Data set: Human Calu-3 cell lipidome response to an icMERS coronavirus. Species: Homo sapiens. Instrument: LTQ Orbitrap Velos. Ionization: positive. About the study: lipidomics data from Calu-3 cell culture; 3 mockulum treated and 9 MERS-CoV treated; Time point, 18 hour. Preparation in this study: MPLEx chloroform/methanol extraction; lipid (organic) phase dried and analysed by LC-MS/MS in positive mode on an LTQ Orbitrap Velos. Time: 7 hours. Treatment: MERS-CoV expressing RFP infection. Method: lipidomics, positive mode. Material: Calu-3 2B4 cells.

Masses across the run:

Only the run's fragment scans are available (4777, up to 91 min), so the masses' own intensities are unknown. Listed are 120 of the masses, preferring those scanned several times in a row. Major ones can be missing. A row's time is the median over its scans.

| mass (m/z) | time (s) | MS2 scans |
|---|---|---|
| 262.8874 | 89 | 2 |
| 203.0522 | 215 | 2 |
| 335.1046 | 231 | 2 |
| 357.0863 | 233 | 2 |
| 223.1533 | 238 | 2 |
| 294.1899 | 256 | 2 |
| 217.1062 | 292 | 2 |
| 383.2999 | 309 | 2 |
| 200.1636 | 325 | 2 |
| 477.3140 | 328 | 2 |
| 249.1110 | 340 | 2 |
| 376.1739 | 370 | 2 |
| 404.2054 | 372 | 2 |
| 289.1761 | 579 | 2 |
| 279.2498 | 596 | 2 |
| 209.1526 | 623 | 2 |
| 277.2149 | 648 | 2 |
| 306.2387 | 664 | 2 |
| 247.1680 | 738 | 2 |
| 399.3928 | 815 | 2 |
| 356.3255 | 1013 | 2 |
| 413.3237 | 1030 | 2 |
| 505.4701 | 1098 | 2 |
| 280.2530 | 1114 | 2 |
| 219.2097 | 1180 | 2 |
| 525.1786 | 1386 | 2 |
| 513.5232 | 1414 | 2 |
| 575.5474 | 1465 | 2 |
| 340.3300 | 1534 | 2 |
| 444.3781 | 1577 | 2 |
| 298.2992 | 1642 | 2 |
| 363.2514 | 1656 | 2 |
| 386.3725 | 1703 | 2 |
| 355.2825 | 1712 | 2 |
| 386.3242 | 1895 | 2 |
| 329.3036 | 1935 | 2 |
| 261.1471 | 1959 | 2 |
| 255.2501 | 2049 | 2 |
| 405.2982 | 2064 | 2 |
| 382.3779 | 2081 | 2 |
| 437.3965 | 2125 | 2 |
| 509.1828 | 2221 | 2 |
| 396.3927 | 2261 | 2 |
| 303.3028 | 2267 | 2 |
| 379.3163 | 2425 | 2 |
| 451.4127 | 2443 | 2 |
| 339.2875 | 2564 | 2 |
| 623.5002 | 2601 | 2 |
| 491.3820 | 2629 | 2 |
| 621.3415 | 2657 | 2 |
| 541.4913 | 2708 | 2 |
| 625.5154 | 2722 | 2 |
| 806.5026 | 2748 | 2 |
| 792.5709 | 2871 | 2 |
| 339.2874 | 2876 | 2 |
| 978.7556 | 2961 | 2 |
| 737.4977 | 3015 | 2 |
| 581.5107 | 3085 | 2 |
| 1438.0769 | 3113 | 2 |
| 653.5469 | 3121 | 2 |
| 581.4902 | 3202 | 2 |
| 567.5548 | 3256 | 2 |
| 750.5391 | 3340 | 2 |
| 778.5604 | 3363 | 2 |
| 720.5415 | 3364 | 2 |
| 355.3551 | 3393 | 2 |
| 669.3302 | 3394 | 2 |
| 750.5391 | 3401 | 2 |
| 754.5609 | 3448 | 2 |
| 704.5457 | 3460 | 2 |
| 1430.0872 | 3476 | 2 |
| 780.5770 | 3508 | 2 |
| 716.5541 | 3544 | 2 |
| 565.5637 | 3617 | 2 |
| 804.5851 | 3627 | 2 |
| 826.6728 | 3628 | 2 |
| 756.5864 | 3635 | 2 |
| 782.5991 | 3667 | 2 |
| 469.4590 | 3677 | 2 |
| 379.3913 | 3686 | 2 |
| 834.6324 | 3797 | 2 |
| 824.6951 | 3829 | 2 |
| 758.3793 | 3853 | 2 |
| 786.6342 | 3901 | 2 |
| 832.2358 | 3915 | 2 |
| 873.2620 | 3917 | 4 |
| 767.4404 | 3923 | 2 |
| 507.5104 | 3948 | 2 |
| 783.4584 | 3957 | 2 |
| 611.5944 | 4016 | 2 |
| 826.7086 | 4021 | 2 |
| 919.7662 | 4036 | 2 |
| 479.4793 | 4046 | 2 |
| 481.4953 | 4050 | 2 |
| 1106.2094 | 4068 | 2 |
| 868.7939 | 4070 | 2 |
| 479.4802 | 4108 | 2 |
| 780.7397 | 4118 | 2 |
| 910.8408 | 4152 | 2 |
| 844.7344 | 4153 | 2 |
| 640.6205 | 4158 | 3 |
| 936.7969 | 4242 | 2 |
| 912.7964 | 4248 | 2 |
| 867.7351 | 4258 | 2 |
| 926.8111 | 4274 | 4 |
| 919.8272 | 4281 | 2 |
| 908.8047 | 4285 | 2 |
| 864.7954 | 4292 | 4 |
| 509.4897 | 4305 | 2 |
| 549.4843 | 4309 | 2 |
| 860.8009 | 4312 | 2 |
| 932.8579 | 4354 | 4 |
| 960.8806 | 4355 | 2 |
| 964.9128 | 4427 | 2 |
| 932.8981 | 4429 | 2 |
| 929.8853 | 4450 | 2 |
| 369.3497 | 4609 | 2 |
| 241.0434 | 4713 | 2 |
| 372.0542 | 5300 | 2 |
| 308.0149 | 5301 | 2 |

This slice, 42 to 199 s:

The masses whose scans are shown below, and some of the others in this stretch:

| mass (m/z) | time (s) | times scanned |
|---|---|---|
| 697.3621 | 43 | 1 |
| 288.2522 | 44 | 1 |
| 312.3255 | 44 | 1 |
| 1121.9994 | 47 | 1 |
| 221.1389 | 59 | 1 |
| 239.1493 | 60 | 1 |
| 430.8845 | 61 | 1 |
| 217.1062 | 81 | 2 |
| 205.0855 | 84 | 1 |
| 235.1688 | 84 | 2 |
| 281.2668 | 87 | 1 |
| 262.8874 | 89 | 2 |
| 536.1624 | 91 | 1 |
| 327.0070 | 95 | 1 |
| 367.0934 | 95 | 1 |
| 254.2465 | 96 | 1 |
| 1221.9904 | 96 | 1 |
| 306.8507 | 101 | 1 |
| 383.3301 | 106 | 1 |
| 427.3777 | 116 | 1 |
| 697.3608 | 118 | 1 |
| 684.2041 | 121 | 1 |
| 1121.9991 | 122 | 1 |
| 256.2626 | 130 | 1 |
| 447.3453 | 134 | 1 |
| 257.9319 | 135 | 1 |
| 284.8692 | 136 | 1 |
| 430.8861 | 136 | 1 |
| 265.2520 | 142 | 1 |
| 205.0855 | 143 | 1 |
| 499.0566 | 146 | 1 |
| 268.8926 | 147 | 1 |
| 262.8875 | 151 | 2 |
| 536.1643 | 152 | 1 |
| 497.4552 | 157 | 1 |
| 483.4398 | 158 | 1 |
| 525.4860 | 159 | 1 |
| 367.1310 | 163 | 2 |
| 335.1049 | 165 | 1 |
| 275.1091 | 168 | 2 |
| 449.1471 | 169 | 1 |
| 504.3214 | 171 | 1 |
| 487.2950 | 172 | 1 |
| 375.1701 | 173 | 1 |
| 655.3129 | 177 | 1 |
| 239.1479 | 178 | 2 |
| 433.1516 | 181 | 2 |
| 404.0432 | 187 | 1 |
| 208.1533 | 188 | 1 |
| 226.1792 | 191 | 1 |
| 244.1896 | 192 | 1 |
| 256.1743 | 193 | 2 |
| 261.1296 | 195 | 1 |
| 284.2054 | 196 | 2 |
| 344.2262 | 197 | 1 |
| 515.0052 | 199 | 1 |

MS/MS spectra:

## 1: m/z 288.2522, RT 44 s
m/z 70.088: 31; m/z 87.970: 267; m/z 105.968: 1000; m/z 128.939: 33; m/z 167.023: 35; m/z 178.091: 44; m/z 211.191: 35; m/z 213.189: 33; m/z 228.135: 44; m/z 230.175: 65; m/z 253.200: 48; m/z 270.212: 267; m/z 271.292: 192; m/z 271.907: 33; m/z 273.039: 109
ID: Ion formula probably C16H34NO3+. Much of the strong signal is not assigned to this ion.

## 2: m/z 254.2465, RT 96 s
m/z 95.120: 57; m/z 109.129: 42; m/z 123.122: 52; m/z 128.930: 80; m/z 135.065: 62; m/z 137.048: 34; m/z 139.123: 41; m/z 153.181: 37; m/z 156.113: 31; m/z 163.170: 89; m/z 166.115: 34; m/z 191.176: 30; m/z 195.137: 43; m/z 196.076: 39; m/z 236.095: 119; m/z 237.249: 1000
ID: Composition C16H32NO+; not identified further. A better scan would help confirm this. Much of the strong signal is not assigned to this ion.

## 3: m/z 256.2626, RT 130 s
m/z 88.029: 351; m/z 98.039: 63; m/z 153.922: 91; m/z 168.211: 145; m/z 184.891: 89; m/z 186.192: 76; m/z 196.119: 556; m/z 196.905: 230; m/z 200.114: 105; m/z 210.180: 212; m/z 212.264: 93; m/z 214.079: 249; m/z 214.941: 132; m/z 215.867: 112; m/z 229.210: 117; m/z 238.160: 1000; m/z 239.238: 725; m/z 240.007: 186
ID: Ion formula probably C16H34NO+. A better scan would help confirm this. Much of the strong signal is not assigned to this ion.

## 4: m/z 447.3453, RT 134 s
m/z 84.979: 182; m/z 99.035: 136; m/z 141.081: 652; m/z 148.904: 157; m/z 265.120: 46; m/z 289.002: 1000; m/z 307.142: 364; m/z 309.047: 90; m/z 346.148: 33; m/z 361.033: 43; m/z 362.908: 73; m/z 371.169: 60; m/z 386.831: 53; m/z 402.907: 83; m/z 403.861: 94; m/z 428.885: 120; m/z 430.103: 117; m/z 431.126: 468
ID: Ion formula probably C28H47O4+. A better scan would help confirm this. Much of the strong signal is not assigned to this ion.

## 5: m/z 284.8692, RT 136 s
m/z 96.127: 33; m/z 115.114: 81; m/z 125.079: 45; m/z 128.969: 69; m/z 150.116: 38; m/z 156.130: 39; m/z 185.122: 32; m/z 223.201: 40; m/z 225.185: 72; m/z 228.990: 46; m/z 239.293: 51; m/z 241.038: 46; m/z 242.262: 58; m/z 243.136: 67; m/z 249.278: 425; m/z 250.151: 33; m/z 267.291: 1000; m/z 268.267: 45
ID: Reads as inorganic or metal-containing ion. A better scan would help confirm this. (p = 0.78)

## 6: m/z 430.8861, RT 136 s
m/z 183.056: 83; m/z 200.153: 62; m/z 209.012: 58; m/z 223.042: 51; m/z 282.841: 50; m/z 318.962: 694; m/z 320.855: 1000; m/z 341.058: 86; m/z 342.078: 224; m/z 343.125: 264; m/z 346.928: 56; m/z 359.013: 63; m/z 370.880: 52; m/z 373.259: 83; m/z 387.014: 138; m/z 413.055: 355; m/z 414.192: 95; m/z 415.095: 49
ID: Reads as inorganic or metal-containing ion. A better scan would help confirm this. (p = 0.67)

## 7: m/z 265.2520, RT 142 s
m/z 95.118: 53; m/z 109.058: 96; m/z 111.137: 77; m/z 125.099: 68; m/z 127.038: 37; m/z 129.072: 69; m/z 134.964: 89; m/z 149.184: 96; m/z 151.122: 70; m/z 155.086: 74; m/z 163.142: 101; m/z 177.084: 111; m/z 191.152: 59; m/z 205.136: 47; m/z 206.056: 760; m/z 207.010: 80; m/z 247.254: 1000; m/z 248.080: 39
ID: Ion formula probably C18H33O+. A better scan would help confirm this. Much of the strong signal is not assigned to this ion.

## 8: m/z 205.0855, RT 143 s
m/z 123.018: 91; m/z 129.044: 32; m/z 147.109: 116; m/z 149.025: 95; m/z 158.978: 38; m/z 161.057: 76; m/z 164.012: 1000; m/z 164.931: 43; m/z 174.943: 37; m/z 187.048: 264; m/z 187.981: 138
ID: Reads as inorganic or metal-containing ion. A better scan would help confirm this. (p = 0.77)

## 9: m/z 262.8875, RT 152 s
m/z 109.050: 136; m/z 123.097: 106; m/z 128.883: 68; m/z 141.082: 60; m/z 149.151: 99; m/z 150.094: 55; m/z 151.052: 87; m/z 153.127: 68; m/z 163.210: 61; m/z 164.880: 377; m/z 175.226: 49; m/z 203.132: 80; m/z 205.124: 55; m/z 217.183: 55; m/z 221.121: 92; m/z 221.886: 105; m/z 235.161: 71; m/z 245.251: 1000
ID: Reads as inorganic or metal-containing ion. A better scan would help confirm this. (p = 0.78)

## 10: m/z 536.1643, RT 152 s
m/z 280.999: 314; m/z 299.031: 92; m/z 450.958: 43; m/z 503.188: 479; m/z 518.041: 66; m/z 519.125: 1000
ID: Reads as siloxane background ion. A better scan would help confirm this. (p = 0.87)

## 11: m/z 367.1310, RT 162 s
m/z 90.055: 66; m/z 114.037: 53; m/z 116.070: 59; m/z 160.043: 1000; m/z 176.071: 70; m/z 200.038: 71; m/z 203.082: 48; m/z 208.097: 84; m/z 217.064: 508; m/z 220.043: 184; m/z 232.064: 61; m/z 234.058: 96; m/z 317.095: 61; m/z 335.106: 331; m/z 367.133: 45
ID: [M+H]+ of C17H22N2O5S, probably COC(=O)C(NC(=O)Cc1ccccc1)C1NC(C(=O)O)C(C)(C)S1. (p = 0.72). Class: Carboxylic acids and derivatives.
Possible structures for C17H22N2O5S [M+H]+ (probability):
- COC(=O)C(NC(=O)Cc1ccccc1)C1NC(C(=O)O)C(C)(C)S1, p=72%
- none of these, p=28%
Assigned peaks:
- 367.133 C17H23N2O5S+ precursor
- 335.106 C16H19N2O4S+ (loss of CH4O)
- 317.095 C16H17N2O3S+
- 234.058 C12H12NO2S+
- 232.064 C9H14NO4S+ (piece *C(C(=O)OC)C1NC(C(=O)O)C(C)(C)S1)
- 220.043 C11H10NO2S+
- 208.097 C11H14NO3+ (piece *C(NC(=O)Cc1ccccc1)C(=O)OC)
- 203.082 C11H11N2O2+
- 200.038 C8H10NO3S+
- 176.071 C10H10NO2+
- 160.043 C6H10NO2S+ (piece *C1NC(C(=O)O)C(C)(C)S1)
- 116.070 C5H10NO2+
- 114.037 C5H8NS+
- 90.055 C3H8NO2+

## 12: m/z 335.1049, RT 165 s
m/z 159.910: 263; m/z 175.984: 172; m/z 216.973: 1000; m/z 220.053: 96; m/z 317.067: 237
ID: Ion formula probably C16H19N2O4S+. A better scan would help confirm this. Much of the strong signal is not assigned to this ion.

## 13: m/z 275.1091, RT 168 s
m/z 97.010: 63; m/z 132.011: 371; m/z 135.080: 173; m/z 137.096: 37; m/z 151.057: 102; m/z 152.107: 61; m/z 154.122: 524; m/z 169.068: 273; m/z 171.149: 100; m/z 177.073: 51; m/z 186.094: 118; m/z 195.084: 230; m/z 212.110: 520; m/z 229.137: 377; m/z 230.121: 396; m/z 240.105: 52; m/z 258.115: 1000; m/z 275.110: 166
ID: Fragments with one fitting formula: 135.080 C9H11O+. Formula: undetermined. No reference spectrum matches.

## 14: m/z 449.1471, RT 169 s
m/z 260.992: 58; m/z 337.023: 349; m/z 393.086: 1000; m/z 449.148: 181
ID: Ion formula probably C19H31O8P2+. A better scan would help confirm this. (p = 0.71).
Possible structures for C19H30O8P2 [M+H]+ (probability):
- CC(C)(C)c1ccc(OP2(=O)OCC3(COP(=O)(O)OC3)CO2)c(C(C)(C)C)c1, p=32%
- none of these, p=68%
Assigned peaks:
- 449.148 C19H31O8P2+ precursor
- 393.086 C15H23O8P2+ (loss of C4H8)
- 337.023 C11H15O8P2+
- 260.992 C5H11O8P2+

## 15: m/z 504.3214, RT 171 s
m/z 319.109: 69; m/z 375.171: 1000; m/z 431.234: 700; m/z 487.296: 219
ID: Ion formula probably C29H47NO4P+. (p = 0.59).
Possible structures for C29H43O4P [M+NH4]+ (probability):
- CC(C)(C)c1cc2c(c(C(C)(C)C)c1)OP(=O)(O)Oc1c(cc(C(C)(C)C)cc1C(C)(C)C)C2, p=47%
- none of these, p=53%
Assigned peaks:
- 487.296 C29H44O4P+ (loss of NH3)
- 431.234 C25H36O4P+ (loss of C4H11N)
- 375.171 C21H28O4P+
- 319.109 C17H20O4P+

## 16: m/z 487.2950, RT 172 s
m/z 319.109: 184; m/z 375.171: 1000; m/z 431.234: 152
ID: Tentatively CC(C)(C)c1cc2c(c(C(C)(C)C)c1)OP(=O)(O)Oc1c(cc(C(C)(C)C)cc1C(C)(C)C)C2 (C29H43O4P, [M+H]+). (p = 0.54).
Possible structures for C29H43O4P [M+H]+ (probability):
- CC(C)(C)c1cc2c(c(C(C)(C)C)c1)OP(=O)(O)Oc1c(cc(C(C)(C)C)cc1C(C)(C)C)C2, p=54%
- CC(C)(C)c1ccc2c(C(C)(C)C)c1Cc1c(C(C)(C)C)ccc(c1C(C)(C)C)OP(=O)(O)O2, p=4%
- COP1(=O)Oc2c(cc(C(C)(C)C)cc2C(C)(C)C)-c2cc(C(C)(C)C)cc(C(C)(C)C)c2O1, p=4%
- CC(C)(C)c1cc2c(c(C(C)(C)C)c1)Cc1c(cc(C(C)(C)C)cc1C(C)(C)C)OP(=O)(O)O2, p=4%
- none of these, p=34%
Assigned peaks:
- 431.234 C25H36O4P+ (loss of C4H8)
- 375.171 C21H28O4P+
- 319.109 C17H20O4P+

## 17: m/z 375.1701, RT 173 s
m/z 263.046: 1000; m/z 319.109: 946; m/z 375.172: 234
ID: Ion formula probably C21H28O4P+. (p = 0.58).
Assigned peaks:
- 375.172 C21H28O4P+ precursor
- 319.109 C17H20O4P+ (loss of C4H8)
- 263.046 C13H12O4P+

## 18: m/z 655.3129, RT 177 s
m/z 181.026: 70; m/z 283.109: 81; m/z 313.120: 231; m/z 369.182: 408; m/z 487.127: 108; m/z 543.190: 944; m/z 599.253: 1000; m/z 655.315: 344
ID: Losses from the precursor: C4H8 to 599.253. Ranked ion formulas (unconfirmed): C40H44N2NaO5+ 0.20. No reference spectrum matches.

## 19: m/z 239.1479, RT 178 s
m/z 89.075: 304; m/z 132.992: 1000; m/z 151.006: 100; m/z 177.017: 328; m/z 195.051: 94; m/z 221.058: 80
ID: Composition C10H23O6+; not identified further. A better scan would help confirm this. Much of the strong signal is not assigned to this ion.

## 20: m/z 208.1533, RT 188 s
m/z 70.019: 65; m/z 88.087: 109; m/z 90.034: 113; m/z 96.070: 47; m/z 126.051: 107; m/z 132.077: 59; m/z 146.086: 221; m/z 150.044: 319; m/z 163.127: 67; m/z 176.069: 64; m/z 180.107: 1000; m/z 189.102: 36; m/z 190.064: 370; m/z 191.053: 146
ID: Ion formula probably C9H22NO4+. A better scan would help confirm this. Much of the strong signal is not assigned to this ion.

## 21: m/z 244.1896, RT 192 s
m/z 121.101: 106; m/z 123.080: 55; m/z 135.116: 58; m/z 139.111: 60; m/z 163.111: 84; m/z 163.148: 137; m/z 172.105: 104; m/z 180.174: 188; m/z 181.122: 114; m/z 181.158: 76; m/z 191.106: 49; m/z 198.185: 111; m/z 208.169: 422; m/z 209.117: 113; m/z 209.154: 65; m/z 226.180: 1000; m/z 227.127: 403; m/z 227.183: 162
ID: Likely formula C13H25NO3 ([M+H]+, ion C13H26NO3+). (p = 0.82).
Assigned peaks:
- 226.180 C13H24NO2+ (loss of H2O)
- 209.154 C13H21O2+ (loss of H2O + NH3)
- 208.169 C13H22NO+ (loss of 2 H2O)
- 198.185 C12H24NO+ (loss of CH2O2)
- 181.158 C12H21O+ (loss of CH5NO2)
- 181.122 C11H17O2+
- 180.174 C12H22N+ (loss of CH2O2 + H2O)
- 163.148 C12H19+
- 163.111 C11H15O+
- 139.111 C9H15O+
- 135.116 C10H15+
- 123.080 C8H11O+
- 121.101 C9H13+

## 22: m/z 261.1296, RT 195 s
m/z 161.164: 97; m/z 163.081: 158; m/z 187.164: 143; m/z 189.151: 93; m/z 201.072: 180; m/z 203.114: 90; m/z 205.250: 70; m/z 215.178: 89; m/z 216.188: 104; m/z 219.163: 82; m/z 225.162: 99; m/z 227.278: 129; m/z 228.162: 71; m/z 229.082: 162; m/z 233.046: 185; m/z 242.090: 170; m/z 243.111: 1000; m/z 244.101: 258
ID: Ion formula probably C10H22NaO6+. Another ion of the same compound would help confirm this. Much of the strong signal is not assigned to this ion.

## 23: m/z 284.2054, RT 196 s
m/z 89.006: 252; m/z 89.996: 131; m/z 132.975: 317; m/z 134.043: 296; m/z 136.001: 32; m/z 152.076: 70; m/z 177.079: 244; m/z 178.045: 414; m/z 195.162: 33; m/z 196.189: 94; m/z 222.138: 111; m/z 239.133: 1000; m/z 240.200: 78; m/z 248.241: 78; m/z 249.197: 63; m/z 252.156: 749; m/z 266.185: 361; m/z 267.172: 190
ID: Ion formula probably C12H30NO6+. A better scan would help confirm this. Much of the strong signal is not assigned to this ion.

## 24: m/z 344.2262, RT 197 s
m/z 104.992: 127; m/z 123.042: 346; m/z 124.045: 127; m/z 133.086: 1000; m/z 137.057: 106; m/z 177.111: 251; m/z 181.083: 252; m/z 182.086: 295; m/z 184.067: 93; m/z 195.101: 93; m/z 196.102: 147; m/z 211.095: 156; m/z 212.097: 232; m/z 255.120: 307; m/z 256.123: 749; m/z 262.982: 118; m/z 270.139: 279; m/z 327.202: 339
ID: Tentatively heptaethylene glycol, OCCOCCOCCOCCOCCOCCOCCO (C14H30O8, [M+NH4]+).

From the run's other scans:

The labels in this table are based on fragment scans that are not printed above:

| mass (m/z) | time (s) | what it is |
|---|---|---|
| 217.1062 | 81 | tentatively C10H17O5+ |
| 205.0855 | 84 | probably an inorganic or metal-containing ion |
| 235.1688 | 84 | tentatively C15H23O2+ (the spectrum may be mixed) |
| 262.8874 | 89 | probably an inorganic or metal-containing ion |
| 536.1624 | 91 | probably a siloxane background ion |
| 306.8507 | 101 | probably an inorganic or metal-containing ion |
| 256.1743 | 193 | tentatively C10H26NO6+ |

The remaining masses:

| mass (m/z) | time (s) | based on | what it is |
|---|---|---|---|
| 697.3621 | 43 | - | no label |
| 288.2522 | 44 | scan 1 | tentatively C16H34NO3+ (the spectrum may be mixed) |
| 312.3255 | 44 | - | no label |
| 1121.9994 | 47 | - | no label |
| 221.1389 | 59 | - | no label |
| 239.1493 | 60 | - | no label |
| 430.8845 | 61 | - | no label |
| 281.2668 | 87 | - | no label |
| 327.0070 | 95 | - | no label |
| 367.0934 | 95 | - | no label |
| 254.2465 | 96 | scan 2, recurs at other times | probably C16H32NO+ (the spectrum may be mixed) (perhaps background, or a peak's tail) |
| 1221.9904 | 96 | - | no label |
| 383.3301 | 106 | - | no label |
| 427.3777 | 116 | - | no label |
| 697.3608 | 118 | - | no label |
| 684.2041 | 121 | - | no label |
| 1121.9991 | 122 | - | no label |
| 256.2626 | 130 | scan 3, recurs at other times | tentatively C16H34NO+ (the spectrum may be mixed) (perhaps background, or a peak's tail) |
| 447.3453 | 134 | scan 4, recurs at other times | tentatively C28H47O4+ (the spectrum may be mixed) (perhaps background, or a peak's tail) |
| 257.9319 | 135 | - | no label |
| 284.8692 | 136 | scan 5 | probably an inorganic or metal-containing ion |
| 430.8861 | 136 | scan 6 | probably an inorganic or metal-containing ion |
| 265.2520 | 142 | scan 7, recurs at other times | tentatively C18H33O+ (the spectrum may be mixed) (perhaps background, or a peak's tail) |
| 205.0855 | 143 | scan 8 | probably an inorganic or metal-containing ion |
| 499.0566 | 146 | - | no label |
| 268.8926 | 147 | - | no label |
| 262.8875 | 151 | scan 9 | probably an inorganic or metal-containing ion |
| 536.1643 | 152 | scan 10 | probably a siloxane background ion |
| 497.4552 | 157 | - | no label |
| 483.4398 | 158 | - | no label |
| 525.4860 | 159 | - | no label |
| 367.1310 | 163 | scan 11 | likely COC(=O)C(NC(=O)Cc1ccccc1)C1NC(C(=O)O)C(C)(C)S1, C17H22N2O5S [M+H]+ |
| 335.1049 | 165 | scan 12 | tentatively C16H19N2O4S+ (the spectrum may be mixed) |
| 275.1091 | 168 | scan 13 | no label |
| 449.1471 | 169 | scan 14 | tentatively C19H31O8P2+ |
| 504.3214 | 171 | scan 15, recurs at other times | tentatively C29H47NO4P+ (perhaps background, or a peak's tail) |
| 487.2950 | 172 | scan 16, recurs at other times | tentatively CC(C)(C)c1cc2c(c(C(C)(C)C)c1)OP(=O)(O)Oc1c(cc(C(C)(C)C)cc1C(C)(C)C)C2, C29H43O4P [M+H]+, usually a lab contaminant (perhaps background, or a peak's tail) |
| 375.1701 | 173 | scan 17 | tentatively C21H28O4P+ |
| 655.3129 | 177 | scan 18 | no label |
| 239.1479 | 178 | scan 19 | probably C10H23O6+ (the spectrum may be mixed) |
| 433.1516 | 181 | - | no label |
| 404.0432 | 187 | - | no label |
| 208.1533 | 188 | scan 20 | tentatively C9H22NO4+ (the spectrum may be mixed) |
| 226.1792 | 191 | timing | probably [M+H-H2O]+ of the molecule that gives 244.1896 (C13H25NO3) |
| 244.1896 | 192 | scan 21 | probably C13H25NO3 [M+H]+ |
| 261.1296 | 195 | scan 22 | tentatively C10H22NaO6+ (the spectrum may be mixed) |
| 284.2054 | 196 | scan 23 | tentatively C12H30NO6+ (the spectrum may be mixed) |
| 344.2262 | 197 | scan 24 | tentatively heptaethylene glycol, C14H30O8 [M+NH4]+, usually a lab contaminant |
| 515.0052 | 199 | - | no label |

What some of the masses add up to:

- At 192 s, 2 masses probably come from one molecule, C13H25NO3: 244.1896 [M+H]+ and 226.1792 [M+H-H2O]+.